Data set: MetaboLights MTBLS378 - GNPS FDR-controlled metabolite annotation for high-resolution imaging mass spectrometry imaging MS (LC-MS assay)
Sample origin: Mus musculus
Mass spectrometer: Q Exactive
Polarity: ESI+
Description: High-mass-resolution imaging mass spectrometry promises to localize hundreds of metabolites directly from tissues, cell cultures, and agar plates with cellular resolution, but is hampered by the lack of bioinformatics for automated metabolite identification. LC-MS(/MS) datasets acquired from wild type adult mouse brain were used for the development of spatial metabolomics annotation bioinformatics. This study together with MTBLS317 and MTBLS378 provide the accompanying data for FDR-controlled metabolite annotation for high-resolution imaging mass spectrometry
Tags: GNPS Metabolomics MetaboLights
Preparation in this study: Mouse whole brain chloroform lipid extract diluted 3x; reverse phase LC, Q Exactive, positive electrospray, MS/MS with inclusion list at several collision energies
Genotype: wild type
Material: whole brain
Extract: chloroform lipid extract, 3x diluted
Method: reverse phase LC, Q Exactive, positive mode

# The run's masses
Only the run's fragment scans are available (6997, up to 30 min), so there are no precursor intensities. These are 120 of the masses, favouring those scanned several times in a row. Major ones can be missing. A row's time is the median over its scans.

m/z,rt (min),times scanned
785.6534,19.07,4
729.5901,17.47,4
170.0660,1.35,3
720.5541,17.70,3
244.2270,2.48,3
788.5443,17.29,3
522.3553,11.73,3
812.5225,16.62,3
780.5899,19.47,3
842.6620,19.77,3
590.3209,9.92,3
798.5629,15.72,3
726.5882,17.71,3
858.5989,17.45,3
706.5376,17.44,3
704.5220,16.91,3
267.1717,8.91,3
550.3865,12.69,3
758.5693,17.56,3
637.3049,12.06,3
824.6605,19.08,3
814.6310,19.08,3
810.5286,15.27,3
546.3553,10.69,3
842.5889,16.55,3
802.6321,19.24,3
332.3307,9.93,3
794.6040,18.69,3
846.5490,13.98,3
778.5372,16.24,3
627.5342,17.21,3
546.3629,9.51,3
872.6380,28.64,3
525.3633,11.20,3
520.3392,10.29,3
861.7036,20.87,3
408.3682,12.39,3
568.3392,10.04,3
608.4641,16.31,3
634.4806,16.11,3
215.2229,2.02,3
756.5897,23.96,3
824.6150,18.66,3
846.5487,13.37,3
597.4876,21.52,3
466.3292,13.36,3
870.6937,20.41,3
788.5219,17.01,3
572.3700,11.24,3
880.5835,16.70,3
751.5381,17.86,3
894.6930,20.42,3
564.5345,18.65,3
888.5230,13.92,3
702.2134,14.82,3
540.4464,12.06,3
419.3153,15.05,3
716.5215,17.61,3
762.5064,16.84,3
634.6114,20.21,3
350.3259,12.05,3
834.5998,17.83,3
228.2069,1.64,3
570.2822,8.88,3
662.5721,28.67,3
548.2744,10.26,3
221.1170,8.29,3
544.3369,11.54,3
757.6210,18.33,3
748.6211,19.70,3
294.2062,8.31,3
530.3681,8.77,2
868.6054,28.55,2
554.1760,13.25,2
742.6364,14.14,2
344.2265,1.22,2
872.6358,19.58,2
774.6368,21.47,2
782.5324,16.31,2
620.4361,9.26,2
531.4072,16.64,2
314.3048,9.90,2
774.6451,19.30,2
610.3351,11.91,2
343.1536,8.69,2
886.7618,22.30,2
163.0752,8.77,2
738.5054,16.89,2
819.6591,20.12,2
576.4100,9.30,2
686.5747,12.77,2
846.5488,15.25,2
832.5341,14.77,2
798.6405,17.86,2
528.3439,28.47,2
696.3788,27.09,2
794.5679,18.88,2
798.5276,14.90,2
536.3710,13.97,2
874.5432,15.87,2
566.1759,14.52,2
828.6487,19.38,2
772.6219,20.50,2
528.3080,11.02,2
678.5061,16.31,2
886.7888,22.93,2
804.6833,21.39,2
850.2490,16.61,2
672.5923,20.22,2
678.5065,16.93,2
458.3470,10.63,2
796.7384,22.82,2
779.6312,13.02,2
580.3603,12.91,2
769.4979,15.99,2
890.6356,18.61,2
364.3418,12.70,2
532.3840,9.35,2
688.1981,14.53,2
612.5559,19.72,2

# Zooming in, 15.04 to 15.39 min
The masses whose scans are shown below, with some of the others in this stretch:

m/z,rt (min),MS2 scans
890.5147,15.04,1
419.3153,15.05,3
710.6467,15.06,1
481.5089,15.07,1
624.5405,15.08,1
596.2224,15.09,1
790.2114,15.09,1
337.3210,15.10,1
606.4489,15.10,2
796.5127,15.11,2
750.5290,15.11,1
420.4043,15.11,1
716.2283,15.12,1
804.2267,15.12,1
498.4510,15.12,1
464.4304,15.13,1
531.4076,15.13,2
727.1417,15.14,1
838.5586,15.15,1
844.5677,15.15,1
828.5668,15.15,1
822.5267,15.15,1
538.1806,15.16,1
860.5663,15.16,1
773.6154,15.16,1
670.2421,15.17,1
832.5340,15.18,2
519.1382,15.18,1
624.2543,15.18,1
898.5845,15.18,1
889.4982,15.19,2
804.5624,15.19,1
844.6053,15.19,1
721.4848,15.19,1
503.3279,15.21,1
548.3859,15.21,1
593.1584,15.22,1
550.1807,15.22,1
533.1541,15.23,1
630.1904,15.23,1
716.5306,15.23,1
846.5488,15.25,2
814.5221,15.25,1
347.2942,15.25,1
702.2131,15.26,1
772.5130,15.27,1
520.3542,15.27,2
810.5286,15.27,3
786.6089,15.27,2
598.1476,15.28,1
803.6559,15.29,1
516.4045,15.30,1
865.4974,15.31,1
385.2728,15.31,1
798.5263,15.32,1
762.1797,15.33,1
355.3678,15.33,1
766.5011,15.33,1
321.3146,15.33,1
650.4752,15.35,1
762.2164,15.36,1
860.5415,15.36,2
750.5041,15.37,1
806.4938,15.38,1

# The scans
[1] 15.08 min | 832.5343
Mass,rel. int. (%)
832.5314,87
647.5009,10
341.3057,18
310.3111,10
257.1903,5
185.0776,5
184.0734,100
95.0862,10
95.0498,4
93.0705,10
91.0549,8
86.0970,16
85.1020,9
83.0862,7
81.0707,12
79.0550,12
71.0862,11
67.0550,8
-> Fragments with one fitting formula: 95.0862 C7H11+, 93.0705 C7H9+, 91.0549 C7H7+, 86.0970 C5H12N+, 85.1020 C6H13+, 83.0862 C6H11+, 81.0707 C6H9+, 79.0550 C6H7+, 71.0862 C5H11+, 67.0550 C5H7+. No formula scored well. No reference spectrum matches.

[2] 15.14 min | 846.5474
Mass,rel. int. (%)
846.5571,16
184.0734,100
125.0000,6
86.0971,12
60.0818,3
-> Tentatively the lipid PC 36:4;O4 (C44H80NO12P, [M+H]+).
Peak assignments:
- 846.5571 C44H81NO12P+ precursor
- 125.0000 C2H6O4P+
- 86.0971 C5H12N+

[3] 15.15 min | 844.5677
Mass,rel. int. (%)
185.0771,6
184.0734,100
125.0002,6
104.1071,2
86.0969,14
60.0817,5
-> Ion formula probably C43H84NNaO11P+. Another ion of the same compound would help confirm this.
Peak assignments:
- 86.0969 C5H12N+
- 60.0817 C3H10N+

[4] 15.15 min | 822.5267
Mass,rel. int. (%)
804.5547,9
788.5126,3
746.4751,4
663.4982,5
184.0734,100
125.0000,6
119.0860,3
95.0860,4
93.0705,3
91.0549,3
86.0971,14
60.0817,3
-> Ion formula probably C45H77NO10P+.
Peak assignments:
- 125.0000 C2H6O4P+
- 86.0971 C5H12N+

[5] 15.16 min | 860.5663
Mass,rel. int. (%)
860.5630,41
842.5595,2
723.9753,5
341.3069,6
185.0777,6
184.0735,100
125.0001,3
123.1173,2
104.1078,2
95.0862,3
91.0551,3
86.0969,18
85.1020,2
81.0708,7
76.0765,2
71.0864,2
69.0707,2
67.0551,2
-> Fragments with one fitting formula: 86.0969 C5H12N+, 81.0708 C6H9+. No formula scored well. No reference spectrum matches.

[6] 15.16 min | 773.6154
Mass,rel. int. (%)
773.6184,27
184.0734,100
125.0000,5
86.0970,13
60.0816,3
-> Probably SM 38:2;O3, C43H85N2O7P, as [M+H]+.
Peak assignments:
- 773.6184 C43H86N2O7P+ precursor
- 125.0000 C2H6O4P+
- 86.0970 C5H12N+

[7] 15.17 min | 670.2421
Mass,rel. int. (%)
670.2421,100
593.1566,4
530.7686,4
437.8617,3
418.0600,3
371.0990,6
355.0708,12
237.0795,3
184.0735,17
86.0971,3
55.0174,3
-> Fragments with one fitting formula: 86.0971 C5H12N+, 55.0174 C3H3O+. No formula scored well. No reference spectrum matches.

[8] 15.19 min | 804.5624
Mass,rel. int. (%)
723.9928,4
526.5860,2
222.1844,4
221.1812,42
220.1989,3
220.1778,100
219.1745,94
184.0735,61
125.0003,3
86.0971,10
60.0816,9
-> Fragments with one fitting formula: 86.0971 C5H12N+, 60.0816 C3H10N+. No formula scored well. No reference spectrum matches.

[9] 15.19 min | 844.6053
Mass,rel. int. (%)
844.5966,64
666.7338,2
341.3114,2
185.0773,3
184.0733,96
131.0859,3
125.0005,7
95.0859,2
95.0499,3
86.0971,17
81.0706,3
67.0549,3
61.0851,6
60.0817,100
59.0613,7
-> Fragments with one fitting formula: 86.0971 C5H12N+, 60.0817 C3H10N+. No formula scored well. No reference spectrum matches.

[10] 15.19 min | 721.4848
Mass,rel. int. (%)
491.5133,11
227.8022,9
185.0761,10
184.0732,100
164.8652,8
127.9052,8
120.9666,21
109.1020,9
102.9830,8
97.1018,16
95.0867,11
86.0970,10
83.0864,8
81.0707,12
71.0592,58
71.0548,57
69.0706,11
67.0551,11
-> Fragments with one fitting formula: 109.1020 C8H13+, 97.1018 C7H13+, 86.0970 C5H12N+, 83.0864 C6H11+, 81.0707 C6H9+, 69.0706 C5H9+, 67.0551 C5H7+. No formula scored well. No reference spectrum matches.

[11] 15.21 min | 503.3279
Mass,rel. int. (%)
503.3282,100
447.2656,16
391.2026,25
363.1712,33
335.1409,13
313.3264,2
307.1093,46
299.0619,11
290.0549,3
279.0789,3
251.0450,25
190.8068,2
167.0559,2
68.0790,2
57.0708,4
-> The ion is C30H48O4P+. This scan alone may not settle the call.

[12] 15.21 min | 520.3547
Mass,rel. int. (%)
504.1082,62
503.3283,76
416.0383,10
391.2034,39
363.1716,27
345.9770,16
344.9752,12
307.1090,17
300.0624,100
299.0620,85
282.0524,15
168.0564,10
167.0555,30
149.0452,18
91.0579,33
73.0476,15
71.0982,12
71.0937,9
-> Ion formula probably C30H51NO4P+. Another ion of the same compound would help confirm this. Much of the strong signal is not assigned to this ion.

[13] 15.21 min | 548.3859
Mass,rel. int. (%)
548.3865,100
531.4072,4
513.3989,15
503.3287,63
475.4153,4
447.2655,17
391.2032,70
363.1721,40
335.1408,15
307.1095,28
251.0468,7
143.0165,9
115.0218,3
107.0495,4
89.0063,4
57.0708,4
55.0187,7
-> Fragments with one fitting formula: 107.0495 C7H7O+, 55.0187 C3H3O+. No formula scored well. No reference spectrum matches.

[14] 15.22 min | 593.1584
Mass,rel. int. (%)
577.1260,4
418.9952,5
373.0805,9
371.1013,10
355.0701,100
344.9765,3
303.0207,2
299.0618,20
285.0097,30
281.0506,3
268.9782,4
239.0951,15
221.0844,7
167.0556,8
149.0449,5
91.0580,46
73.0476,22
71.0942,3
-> Likely siloxane background ion.

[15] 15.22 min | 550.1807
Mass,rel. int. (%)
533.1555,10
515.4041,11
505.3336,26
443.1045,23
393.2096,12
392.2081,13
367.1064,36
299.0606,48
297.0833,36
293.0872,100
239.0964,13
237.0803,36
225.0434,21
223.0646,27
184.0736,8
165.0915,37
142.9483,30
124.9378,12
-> Neutral losses: NH3 to 533.1555. No formula scored well. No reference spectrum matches.

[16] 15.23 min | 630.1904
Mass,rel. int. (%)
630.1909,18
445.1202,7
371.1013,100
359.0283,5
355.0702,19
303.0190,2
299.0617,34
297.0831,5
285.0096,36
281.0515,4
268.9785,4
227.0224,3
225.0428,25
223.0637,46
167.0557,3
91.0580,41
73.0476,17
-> Likely siloxane background ion.

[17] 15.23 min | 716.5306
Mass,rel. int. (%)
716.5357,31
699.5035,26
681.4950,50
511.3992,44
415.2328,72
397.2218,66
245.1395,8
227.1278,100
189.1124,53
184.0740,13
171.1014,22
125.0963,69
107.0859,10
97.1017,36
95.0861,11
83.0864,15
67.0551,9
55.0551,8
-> Ion formula probably C39H74NO10+.
Peak assignments:
- 716.5357 C39H74NO10+ precursor
- 681.4950 C39H69O9+ (H2O + NH3 lost)
- 415.2328 C21H35O8+
- 245.1395 C12H21O5+
- 227.1278 C12H19O4+
- 189.1124 C9H17O4+
- 171.1014 C9H15O3+
- 125.0963 C8H13O+
- 107.0859 C8H11+
- 97.1017 C7H13+
- 95.0861 C7H11+
- 83.0864 C6H11+
- 67.0551 C5H7+
- 55.0551 C4H7+

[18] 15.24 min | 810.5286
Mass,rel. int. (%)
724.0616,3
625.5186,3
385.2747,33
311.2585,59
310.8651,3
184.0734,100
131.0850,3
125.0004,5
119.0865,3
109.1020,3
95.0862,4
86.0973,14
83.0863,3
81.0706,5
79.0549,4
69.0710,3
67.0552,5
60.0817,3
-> Probably PS 38:5, C44H76NO10P, as [M+H]+.
Peak assignments:
- 385.2747 C25H37O3+
- 311.2585 C19H35O3+
- 125.0004 C2H6O4P+
- 95.0862 C7H11+
- 86.0973 C5H12N+
- 81.0706 C6H9+
- 79.0549 C6H7+
- 67.0552 C5H7+

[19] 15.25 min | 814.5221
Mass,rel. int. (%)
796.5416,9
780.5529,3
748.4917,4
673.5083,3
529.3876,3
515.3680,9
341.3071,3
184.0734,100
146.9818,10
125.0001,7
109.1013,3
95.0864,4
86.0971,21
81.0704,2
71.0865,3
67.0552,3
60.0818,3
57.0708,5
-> Ion formula probably C43H77NO11P+.
Peak assignments:
- 515.3680 C32H52O3P+
- 125.0001 C2H6O4P+
- 95.0864 C7H11+
- 86.0971 C5H12N+
- 57.0708 C4H9+

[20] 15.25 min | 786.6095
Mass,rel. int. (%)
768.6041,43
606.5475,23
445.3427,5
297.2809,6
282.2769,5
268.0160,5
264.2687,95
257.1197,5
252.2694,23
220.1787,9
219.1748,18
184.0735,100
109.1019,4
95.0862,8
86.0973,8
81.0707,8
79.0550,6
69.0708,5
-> Neutral losses: H2O to 768.6041, C6H12O6 to 606.5475. Fragments with one fitting formula: 95.0862 C7H11+, 86.0973 C5H12N+, 81.0707 C6H9+, 79.0550 C6H7+, 69.0708 C5H9+. No formula scored well. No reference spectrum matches.

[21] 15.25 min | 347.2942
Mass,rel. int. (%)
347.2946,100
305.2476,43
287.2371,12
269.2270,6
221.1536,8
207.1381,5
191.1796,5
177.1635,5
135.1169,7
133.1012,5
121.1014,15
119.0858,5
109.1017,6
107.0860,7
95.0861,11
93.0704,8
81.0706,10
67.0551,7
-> The ion is C23H39O2+. Likely class: Fatty Acyls.
Peak assignments:
- 347.2946 C23H39O2+ precursor
- 305.2476 C20H33O2+ (C3H6 lost)
- 287.2371 C20H31O+ (C3H8O lost)
- 269.2270 C20H29+
- 221.1536 C14H21O2+ (C9H18 lost)
- 207.1381 C13H19O2+ (C10H20 lost)
- 191.1796 C14H23+ (C9H16O2 lost)
- 177.1635 C13H21+ (C10H18O2 lost)
- 135.1169 C10H15+
- 133.1012 C10H13+
- 121.1014 C9H13+
- 119.0858 C9H11+
- 109.1017 C8H13+
- 107.0860 C8H11+
- 95.0861 C7H11+
- 93.0704 C7H9+
- 81.0706 C6H9+
- 67.0551 C5H7+

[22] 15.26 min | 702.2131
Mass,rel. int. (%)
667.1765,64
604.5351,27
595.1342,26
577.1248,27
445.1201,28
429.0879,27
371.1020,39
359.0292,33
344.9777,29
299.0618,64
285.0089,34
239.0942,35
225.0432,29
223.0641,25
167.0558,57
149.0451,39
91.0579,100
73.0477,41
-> Likely siloxane background ion. This scan alone may not settle the call.

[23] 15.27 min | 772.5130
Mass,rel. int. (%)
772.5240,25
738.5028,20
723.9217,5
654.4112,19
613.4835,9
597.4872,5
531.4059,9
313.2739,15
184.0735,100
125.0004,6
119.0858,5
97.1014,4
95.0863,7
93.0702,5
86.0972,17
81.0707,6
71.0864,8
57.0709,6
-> C41H75NO10P+; most likely C41H74NO10P as [M+H]+. No structure assigned. Likely class: Glycerophospholipids.
Peak assignments:
- 772.5240 C41H75NO10P+ precursor
- 597.4872 C32H70O7P+ (C9H5NO3 lost)
- 531.4059 C33H55O5+
- 313.2739 C19H37O3+
- 125.0004 C2H6O4P+
- 119.0858 C9H11+
- 97.1014 C7H13+
- 95.0863 C7H11+
- 93.0702 C7H9+
- 86.0972 C5H12N+
- 81.0707 C6H9+
- 71.0864 C5H11+
- 57.0709 C4H9+

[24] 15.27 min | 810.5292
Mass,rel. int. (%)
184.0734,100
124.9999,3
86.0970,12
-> The ion is C44H77NO10P+.
Chance of each structure:
- CCCCCC=CCC1C=CC(=O)C1=CC1OC1CCCC(=O)OC(COC(=O)CCCCCCCCCCCCCCC)COP(=O)(O)OCC[N+](C)(C)C as [M]+, p=9%
- CCC=CCC=CC=CC(O)CCCCCCCC(=O)OCC(COP(=O)(O)OCC[N+](C)(C)C)OC(=O)CCCCCCCCc1oc(CCC)c(C)c1C as [M+H]+, p=5%
- CCC=CCC=CC=CC(O)CCCCCCCC(=O)OC(COC(=O)CCCCCCCCc1oc(CCC)c(C)c1C)COP(=O)(O)OCC[N+](C)(C)C as [M+H]+, p=4%
- CCC=CCC(O)C=CC=CCCCCCCCC(=O)OCC(COP(=O)(O)OCC[N+](C)(C)C)OC(=O)CCCCCCCCc1oc(CCC)c(C)c1C as [M+H]+, p=3%
- none of these, p=79%
Peak assignments:
- 86.0970 C5H12N+

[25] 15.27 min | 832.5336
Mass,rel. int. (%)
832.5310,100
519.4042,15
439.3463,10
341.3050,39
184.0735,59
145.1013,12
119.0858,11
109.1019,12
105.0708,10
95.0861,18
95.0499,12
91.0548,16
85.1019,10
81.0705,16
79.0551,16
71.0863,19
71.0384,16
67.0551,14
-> Fragments with one fitting formula: 145.1013 C11H13+, 119.0858 C9H11+, 109.1019 C8H13+, 105.0708 C8H9+, 95.0861 C7H11+, 95.0499 C6H7O+, 91.0548 C7H7+, 85.1019 C6H13+, 81.0705 C6H9+, 79.0551 C6H7+, 71.0863 C5H11+, 67.0551 C5H7+. Possible markers: 91.0548 (benzyl or tropylium). No formula scored well. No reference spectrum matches.

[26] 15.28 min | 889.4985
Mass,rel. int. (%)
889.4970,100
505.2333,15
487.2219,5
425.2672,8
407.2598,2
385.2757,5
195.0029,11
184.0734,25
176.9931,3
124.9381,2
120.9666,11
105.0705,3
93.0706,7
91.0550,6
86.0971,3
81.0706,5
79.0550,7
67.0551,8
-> Fragments with one fitting formula: 105.0705 C8H9+, 93.0706 C7H9+, 91.0550 C7H7+, 86.0971 C5H12N+, 81.0706 C6H9+, 79.0550 C6H7+, 67.0551 C5H7+. Possible markers: 91.0550 (benzyl or tropylium). No formula scored well. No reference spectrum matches.

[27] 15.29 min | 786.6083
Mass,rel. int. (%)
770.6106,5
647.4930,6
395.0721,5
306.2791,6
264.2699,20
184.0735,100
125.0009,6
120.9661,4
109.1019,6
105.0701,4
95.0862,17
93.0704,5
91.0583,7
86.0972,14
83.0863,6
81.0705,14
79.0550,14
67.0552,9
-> Fragments with one fitting formula: 109.1019 C8H13+, 95.0862 C7H11+, 93.0704 C7H9+, 86.0972 C5H12N+, 83.0863 C6H11+, 81.0705 C6H9+, 79.0550 C6H7+. No formula scored well. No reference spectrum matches.

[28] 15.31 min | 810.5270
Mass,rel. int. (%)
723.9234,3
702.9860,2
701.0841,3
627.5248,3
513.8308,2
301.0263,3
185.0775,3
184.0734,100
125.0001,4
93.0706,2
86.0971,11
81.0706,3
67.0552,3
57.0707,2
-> The ion is C44H77NO10P+. Likely class: Glycerophospholipids.
Chance of each structure:
- CCCCCCCCCCCCCCCC(=O)OCC(COP(=O)([O-])OCC[N+](C)(C)C)OC(=O)CCCC=CCC1C=CC(=O)C1=CC1OC1CCCCC as [M+H]+, p=10%
- CCCCCC(=O)C=CC=CCCCCCCCC(=O)OCC(COP(=O)(O)OCC[N+](C)(C)C)OC(=O)CCCCCCCCc1oc(CCC)c(C)c1C as [M+H]+, p=9%
- CCC=CCC(O)C=CC=CCCCCCCCC(=O)OC(COC(=O)CCCCCCCCc1oc(CCC)c(C)c1C)COP(=O)(O)OCC[N+](C)(C)C as [M+H]+, p=7%
- CCC=CCC=CC=CC(O)CCCCCCCC(=O)OC(COC(=O)CCCCCCCCc1oc(CCC)c(C)c1C)COP(=O)(O)OCC[N+](C)(C)C as [M+H]+, p=7%
- CCCCCC=CC=CC(=O)CCCCCCCC(=O)OCC(COP(=O)(O)OCC[N+](C)(C)C)OC(=O)CCCCCCCCc1oc(CCC)c(C)c1C as [M+H]+, p=7%
- none of these, p=60%
Peak assignments:
- 125.0001 C2H6O4P+
- 86.0971 C5H12N+

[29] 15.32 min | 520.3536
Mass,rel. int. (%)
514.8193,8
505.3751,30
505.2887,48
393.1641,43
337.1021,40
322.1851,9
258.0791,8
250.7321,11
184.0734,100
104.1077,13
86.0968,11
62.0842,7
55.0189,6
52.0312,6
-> Fragments with one fitting formula: 104.1077 C5H14NO+, 86.0968 C5H12N+. No formula scored well. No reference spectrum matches.

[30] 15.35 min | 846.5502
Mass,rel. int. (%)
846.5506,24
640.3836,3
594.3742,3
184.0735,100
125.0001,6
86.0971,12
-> Tentatively the lipid PC 36:4;O4 (C44H80NO12P, [M+H]+).
Peak assignments:
- 846.5506 C44H81NO12P+ precursor
- 125.0001 C2H6O4P+
- 86.0971 C5H12N+

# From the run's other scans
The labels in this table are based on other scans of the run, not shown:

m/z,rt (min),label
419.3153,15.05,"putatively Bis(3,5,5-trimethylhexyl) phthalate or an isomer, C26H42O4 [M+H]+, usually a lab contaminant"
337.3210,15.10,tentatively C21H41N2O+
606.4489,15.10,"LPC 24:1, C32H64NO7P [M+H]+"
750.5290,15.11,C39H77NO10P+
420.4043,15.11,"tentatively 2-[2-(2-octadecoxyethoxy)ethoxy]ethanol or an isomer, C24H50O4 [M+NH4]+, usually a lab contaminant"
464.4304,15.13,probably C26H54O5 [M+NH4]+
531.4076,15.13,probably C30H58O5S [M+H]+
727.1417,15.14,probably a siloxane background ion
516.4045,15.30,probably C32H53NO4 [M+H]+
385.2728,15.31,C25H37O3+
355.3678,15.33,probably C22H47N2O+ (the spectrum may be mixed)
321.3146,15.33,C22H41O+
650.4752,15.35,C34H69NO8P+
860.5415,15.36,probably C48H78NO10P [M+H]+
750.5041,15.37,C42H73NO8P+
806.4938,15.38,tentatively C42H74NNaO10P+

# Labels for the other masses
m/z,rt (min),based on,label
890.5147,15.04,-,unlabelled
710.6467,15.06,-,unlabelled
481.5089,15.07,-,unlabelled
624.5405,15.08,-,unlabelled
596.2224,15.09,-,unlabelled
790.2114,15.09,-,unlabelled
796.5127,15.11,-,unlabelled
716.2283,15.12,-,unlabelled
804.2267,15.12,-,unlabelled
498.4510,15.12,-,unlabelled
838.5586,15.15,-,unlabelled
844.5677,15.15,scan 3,tentatively C43H84NNaO11P+
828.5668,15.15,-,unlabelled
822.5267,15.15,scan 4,tentatively C45H77NO10P+
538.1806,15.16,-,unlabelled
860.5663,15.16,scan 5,unlabelled
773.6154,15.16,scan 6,"likely SM 38:2;O3, C43H85N2O7P [M+H]+"
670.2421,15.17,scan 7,unlabelled
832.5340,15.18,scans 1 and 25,unlabelled
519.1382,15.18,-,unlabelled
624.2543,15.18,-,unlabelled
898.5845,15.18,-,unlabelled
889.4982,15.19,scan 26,unlabelled
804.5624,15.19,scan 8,unlabelled
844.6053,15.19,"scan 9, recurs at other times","unlabelled (perhaps background, or a peak's tail)"
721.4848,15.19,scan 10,unlabelled
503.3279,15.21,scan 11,probably C30H48O4P+
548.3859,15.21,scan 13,unlabelled
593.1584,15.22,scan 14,probably a siloxane background ion
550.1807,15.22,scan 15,unlabelled
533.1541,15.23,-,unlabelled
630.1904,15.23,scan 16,probably a siloxane background ion
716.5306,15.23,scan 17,tentatively C39H74NO10+
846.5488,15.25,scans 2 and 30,"tentatively PC 36:4;O4, C44H80NO12P [M+H]+"
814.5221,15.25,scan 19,tentatively C43H77NO11P+
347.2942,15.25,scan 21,C23H39O2+
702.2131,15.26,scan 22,probably a siloxane background ion
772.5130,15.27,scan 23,probably C41H74NO10P [M+H]+
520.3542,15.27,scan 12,tentatively C30H51NO4P+ (the spectrum may be mixed)
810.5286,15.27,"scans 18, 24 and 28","likely PS 38:5, C44H76NO10P [M+H]+"
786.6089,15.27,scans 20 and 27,unlabelled
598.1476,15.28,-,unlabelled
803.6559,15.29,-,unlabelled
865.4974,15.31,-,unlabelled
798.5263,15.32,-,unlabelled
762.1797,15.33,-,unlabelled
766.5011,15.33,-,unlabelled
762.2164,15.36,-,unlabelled